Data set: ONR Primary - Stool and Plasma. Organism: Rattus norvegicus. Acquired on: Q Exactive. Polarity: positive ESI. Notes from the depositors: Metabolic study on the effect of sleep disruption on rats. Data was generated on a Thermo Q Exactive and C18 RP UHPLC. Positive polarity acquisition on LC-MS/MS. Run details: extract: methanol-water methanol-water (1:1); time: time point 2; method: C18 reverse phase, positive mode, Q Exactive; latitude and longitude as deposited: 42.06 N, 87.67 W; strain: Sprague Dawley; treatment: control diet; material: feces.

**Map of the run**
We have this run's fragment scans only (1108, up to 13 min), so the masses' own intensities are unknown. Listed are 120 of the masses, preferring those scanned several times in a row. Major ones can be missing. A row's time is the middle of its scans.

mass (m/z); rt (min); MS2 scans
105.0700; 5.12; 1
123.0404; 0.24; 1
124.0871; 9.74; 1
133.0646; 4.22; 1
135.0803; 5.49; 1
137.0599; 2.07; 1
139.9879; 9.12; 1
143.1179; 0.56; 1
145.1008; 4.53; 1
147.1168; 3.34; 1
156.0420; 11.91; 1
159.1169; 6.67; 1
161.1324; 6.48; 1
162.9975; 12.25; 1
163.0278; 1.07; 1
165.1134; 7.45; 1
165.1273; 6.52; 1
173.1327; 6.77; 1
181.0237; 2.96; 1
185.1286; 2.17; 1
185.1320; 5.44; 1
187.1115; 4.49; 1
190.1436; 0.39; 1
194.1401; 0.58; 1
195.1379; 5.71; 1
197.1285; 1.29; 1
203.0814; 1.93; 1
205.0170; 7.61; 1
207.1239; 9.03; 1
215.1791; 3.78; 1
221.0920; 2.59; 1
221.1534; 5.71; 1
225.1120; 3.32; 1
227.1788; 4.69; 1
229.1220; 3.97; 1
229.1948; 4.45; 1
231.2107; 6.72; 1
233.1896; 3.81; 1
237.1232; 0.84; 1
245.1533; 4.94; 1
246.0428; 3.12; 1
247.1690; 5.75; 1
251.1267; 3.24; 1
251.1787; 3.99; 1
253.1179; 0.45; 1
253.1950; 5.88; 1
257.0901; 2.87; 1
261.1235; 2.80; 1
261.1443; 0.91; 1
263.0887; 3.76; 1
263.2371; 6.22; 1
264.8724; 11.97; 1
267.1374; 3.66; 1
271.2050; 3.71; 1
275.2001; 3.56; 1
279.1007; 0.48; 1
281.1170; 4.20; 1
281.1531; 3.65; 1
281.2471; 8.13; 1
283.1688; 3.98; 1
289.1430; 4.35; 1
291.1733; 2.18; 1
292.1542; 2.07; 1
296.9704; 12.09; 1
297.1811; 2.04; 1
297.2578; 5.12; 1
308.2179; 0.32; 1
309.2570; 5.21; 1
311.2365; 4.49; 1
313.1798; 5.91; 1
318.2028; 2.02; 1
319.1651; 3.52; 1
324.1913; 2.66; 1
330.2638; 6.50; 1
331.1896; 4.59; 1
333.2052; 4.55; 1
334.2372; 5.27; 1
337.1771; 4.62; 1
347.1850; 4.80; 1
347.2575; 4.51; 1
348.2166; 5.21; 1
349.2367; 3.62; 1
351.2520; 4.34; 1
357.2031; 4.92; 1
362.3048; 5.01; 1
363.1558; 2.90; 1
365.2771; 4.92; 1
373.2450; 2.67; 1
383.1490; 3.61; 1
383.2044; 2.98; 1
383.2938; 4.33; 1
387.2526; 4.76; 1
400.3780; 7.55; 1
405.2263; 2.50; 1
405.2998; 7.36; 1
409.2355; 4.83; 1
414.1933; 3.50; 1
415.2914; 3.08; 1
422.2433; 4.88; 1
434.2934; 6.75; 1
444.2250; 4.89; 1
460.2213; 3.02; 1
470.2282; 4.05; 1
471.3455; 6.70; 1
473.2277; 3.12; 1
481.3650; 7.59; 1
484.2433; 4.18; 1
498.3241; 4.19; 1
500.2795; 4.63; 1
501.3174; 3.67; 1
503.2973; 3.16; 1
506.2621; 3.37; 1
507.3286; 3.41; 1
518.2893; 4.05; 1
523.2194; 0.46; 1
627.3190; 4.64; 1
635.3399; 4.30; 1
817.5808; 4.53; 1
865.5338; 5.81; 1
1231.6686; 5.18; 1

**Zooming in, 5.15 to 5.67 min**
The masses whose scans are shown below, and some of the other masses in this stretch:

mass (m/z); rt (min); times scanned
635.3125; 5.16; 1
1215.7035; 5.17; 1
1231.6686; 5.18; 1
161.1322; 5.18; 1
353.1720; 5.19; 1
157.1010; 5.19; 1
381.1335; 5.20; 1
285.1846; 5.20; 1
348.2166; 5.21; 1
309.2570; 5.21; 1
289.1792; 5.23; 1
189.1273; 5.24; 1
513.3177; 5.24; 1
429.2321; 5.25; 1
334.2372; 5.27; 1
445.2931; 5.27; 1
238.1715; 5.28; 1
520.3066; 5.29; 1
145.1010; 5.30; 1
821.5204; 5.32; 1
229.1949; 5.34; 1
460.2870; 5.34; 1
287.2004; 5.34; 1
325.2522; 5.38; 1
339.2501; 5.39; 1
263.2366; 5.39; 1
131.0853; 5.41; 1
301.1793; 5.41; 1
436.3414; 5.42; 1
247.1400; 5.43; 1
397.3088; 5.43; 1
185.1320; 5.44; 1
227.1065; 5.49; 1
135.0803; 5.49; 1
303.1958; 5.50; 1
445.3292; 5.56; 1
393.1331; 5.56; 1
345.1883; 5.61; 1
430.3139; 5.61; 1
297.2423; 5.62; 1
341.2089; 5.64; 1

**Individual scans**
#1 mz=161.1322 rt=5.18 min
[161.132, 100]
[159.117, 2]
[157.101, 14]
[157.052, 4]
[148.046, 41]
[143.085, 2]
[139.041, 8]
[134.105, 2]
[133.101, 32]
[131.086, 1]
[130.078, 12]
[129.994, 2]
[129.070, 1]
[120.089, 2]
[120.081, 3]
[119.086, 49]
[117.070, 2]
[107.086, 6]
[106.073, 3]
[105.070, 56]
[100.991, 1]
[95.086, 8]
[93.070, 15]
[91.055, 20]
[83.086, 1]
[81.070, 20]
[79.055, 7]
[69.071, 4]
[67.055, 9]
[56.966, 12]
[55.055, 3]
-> Composition C12H17+; not identified further.

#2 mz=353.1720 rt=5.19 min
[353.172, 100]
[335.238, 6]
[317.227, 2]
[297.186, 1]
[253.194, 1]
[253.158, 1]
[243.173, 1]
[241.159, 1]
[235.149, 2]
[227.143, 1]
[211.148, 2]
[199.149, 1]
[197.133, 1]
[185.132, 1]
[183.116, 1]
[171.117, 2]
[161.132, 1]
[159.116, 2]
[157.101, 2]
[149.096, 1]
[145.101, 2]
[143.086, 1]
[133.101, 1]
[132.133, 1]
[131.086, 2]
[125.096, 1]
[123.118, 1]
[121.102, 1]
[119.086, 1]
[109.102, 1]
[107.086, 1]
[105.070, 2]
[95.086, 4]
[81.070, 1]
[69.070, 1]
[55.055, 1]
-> Ion formula probably C20H26NaO4+. A better scan would help confirm this.

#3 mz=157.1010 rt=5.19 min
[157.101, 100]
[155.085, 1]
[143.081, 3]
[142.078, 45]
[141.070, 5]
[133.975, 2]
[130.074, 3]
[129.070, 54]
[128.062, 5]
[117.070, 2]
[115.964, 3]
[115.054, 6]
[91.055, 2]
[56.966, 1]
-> Fragments: 129.070 C10H9+, 115.054 C9H7+. Composition C12H13+; not identified further.

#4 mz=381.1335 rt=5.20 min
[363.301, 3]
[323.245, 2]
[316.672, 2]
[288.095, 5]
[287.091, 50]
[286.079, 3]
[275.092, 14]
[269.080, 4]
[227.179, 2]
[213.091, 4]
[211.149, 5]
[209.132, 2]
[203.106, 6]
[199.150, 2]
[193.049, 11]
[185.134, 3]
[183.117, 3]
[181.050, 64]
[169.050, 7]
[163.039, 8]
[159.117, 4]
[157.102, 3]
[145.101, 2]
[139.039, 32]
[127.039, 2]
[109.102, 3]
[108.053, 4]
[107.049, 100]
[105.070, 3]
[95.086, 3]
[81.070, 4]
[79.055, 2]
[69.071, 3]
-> Fragment formulas: 287.091 C16H15O5+, 275.092 C15H15O5+, 193.049 C10H9O4+, 181.050 C9H9O4+, 139.039 C7H7O3+, 107.049 C7H7O+. C22H21O6+; most likely C22H20O6 as [M+H]+. No structure assigned. Class: Diarylheptanoids.
Possible structures for C22H20O6 [M+H]+ (probability): O=C(CCc1ccc(O)cc1)c1c(O)cc(O)c(Cc2ccccc2O)c1O (in silico) 0.17; CC(=O)c1c(O)c(Cc2ccccc2O)c(O)c(Cc2ccccc2O)c1O 0.04; other 0.79

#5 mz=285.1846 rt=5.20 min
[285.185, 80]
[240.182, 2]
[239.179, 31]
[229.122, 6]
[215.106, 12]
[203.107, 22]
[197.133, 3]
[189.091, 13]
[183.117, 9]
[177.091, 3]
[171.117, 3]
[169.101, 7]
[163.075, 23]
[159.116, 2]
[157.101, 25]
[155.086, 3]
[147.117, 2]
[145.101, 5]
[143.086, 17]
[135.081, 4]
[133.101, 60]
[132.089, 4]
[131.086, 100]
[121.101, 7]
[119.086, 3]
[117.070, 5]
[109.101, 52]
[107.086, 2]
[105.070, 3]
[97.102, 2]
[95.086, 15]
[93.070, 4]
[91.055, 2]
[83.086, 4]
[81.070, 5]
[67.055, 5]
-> Assigned product ions: 133.101 C10H13+, 131.086 C10H11+, 109.101 C8H13+. Composition C19H25O2+; not identified further.

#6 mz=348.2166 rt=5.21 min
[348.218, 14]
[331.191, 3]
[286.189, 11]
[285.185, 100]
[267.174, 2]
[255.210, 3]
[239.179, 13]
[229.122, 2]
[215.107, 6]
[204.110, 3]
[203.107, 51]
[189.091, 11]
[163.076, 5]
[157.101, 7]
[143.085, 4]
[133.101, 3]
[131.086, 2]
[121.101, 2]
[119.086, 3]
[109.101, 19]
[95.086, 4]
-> Assigned product ions: 285.185 C19H25O2+, 239.179 C18H23+, 203.107 C13H15O2+, 189.091 C12H13O2+, 157.101 C12H13+, 109.101 C8H13+. C20H30NO4+; most likely C20H26O4 as [M+NH4]+. No structure assigned. Class: Prenol lipids.
Possible structures for C20H26O4 [M+NH4]+ (probability): CC(C(=O)O)c1ccc2c(c1)CCC1C(C)(C(=O)O)CCCC21C 0.36; other 0.64

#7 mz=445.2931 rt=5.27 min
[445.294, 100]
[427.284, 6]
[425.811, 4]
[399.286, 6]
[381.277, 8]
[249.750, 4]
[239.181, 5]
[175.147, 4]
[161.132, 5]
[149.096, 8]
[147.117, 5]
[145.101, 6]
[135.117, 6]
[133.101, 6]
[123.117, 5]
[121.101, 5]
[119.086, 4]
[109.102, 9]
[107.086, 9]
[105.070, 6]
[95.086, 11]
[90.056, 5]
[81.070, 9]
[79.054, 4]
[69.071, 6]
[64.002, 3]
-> Neutral losses: H2O to 427.284, CH2O2 + H2O to 381.277. Composition C27H41O5+; not identified further. A better scan would help confirm this.

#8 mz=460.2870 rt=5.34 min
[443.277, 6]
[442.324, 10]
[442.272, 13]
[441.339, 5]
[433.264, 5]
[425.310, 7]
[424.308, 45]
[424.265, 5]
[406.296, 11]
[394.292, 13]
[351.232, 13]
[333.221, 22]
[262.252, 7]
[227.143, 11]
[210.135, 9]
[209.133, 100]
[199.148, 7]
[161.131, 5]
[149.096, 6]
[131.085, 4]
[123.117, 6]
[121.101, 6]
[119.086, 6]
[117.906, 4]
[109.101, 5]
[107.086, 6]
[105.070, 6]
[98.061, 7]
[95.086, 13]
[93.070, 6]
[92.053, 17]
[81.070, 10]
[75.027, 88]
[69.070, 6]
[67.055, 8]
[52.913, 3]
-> Small ions: 98.061 C5H8NO+, 95.086 C7H11+, 81.070 C6H9+, 69.070 C5H9+, 67.055 C5H7+.

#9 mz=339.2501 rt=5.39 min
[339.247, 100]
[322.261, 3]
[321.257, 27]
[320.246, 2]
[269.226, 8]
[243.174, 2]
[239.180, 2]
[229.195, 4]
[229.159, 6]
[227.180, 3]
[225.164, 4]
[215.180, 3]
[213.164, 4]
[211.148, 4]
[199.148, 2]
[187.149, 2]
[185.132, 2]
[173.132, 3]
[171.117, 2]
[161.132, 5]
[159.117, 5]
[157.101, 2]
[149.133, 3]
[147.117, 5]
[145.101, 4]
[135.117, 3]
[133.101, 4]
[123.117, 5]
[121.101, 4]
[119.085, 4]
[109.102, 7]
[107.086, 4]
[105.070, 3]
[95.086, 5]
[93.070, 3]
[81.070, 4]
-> Small ions: 123.117 C9H15+, 121.101 C9H13+, 109.102 C8H13+, 95.086 C7H11+, 81.070 C6H9+.

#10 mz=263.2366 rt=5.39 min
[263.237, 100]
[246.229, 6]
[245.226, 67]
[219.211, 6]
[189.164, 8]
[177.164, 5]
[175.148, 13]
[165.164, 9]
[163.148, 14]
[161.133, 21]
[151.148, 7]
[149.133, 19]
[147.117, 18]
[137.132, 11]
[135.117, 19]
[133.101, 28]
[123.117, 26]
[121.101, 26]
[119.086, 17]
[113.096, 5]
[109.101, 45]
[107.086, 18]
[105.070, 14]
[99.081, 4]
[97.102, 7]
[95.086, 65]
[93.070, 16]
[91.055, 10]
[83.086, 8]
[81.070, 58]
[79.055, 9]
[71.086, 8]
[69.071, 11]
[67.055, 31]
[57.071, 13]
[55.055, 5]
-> Neutral losses: H2O to 245.226. Assigned product ions: 245.226 C18H29+, 95.086 C7H11+. Composition C18H31O+; not identified further.

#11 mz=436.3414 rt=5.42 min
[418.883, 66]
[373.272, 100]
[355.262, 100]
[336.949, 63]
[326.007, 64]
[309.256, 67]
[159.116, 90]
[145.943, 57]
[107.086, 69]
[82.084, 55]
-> Fragment formulas: 159.116 C12H15+, 107.086 C8H11+. Ion formula probably C26H46NO4+.

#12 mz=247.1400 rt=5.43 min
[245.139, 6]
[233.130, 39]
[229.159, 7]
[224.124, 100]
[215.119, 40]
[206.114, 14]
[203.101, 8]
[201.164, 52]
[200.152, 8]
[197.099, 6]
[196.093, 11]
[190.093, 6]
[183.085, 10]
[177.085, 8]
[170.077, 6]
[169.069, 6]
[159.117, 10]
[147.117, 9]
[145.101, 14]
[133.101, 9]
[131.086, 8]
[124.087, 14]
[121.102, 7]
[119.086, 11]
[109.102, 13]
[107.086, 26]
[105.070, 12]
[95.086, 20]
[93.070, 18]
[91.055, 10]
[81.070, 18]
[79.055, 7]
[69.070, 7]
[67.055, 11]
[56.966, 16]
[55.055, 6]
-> Ion formula probably C9H19N4O4+. The call may need more than this one scan. Some main peaks are unassigned, so the spectrum may be mixed.

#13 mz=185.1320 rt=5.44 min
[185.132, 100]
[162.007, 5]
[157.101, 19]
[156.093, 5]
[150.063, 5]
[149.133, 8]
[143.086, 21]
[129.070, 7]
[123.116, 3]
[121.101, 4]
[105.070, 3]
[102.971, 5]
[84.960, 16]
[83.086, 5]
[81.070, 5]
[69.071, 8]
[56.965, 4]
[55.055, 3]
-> Neutral losses: C2H4 to 157.101, C3H6 to 143.086, C4H8 to 129.070. Assigned ions: 157.101 C12H13+, 143.086 C11H11+, 129.070 C10H9+, 83.086 C6H11+, 81.070 C6H9+, 69.071 C5H9+. Ion formula probably C14H17+.

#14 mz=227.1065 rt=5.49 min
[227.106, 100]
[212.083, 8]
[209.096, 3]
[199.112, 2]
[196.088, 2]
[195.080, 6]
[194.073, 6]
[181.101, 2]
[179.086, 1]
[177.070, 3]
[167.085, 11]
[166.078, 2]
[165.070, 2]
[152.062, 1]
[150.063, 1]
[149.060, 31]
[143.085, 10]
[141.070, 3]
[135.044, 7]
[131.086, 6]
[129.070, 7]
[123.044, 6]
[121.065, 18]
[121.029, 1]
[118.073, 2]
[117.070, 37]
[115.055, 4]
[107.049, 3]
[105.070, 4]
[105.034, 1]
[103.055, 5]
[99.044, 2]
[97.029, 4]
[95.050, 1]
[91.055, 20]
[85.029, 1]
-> Neutral losses: CH4O to 195.080, C2H4O2 to 167.085, C6H6 to 149.060. Fragment formulas: 149.060 C9H9O2+, 121.065 C8H9O+, 117.070 C9H9+, 91.055 C7H7+. [M+H]+ of C15H14O2; best candidate, uncertain: Pinosylvin methyl ether, COc1cc(O)cc(C=Cc2ccccc2)c1. Class: Stilbenes.
Possible structures for C15H14O2 [M+H]+ (probability): Pinosylvin methyl ether, COc1cc(O)cc(C=Cc2ccccc2)c1 0.65; C=C1C(OC)=CC(=O)C1C=Cc1ccccc1 0.04; 5-methoxy-2-[(E)-2-phenylethenyl]phenol, COc1ccc(C=Cc2ccccc2)c(O)c1 0.03; other 0.28

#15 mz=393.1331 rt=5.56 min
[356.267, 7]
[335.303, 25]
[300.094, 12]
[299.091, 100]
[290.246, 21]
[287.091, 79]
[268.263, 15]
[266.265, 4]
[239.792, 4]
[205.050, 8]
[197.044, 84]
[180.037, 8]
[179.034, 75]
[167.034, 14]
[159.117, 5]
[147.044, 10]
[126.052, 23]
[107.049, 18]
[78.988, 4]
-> C23H21O6+; most likely C23H20O6 as [M+H]+. No structure assigned.
Possible structures for C23H20O6 [M+H]+ (probability): COc1cc(O)c(Cc2ccccc2O)c(O)c1C(=O)C=Cc1ccc(O)cc1 0.17; methylphelligrin A, COc1cc2c(c(O)c1Cc1ccccc1O)C(=O)CC(c1ccc(O)cc1)O2 0.14; Methylphelligrin B, COc1cc(O)c2c(c1Cc1ccccc1O)OC(c1ccc(O)cc1)CC2=O 0.11; COc1cc(O)c(Cc2ccccc2O)c2c1C(=O)CC(c1ccc(O)cc1)O2 (in silico) 0.10; other 0.48

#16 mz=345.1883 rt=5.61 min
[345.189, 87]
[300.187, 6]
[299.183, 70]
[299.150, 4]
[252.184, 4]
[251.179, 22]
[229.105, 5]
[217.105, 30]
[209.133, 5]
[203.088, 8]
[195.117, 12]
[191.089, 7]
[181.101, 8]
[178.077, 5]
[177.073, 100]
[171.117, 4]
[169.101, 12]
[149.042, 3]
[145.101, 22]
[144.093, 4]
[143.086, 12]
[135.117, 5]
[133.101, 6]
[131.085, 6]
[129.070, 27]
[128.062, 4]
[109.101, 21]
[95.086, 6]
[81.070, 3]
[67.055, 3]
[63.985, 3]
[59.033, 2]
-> Neutral losses: CH2O2 to 299.183. Peaks explained: 299.183 C20H27S+, 251.179 C19H23+, 217.105 C14H17S+, 177.073 C11H13S+, 145.101 C11H13+, 129.070 C10H9+. C21H29O2S+; most likely C21H28O2S as [M+H]+. No structure assigned.

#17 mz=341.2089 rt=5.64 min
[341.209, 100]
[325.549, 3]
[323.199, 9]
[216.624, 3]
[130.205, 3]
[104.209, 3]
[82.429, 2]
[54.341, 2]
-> Neutral losses: H2O to 323.199. Ion formula probably C20H30NaO3+. A better scan would help confirm this.

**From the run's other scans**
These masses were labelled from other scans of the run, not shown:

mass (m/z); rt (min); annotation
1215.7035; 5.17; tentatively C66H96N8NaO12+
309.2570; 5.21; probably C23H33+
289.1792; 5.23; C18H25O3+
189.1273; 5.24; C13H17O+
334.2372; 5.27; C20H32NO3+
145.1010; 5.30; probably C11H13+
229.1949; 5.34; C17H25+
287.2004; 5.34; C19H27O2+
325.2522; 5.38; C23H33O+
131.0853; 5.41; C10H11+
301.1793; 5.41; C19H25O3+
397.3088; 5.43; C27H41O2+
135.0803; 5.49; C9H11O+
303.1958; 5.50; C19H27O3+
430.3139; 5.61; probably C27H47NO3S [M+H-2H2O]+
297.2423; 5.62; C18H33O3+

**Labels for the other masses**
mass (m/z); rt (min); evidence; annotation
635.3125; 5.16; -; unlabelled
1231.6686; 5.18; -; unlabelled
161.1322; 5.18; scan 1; C12H17+
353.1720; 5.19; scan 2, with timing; probably [M+Na]+ of the molecule that gives 348.2166 (C20H26O4)
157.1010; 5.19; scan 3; C12H13+
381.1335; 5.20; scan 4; probably C22H20O6 [M+H]+
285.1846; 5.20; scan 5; C19H25O2+
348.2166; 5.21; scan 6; probably C20H26O4 [M+NH4]+
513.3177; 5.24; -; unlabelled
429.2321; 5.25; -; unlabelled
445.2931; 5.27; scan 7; probably C27H41O5+
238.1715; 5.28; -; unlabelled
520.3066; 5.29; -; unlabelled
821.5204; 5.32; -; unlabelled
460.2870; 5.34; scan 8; unlabelled
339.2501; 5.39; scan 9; unlabelled
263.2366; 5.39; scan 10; C18H31O+
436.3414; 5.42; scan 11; tentatively C26H46NO4+
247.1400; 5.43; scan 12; tentatively C9H19N4O4+ (the spectrum may be mixed)
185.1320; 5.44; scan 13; tentatively C14H17+
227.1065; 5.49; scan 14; tentatively Pinosylvin methyl ether, C15H14O2 [M+H]+
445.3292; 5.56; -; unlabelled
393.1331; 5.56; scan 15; probably C23H20O6 [M+H]+
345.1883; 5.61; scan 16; probably C21H28O2S [M+H]+
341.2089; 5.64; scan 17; tentatively C20H30NaO3+

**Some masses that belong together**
- At 5.21 min, 2 masses probably come from one molecule, C20H26O4: 348.2166 [M+NH4]+ and 353.1720 [M+Na]+.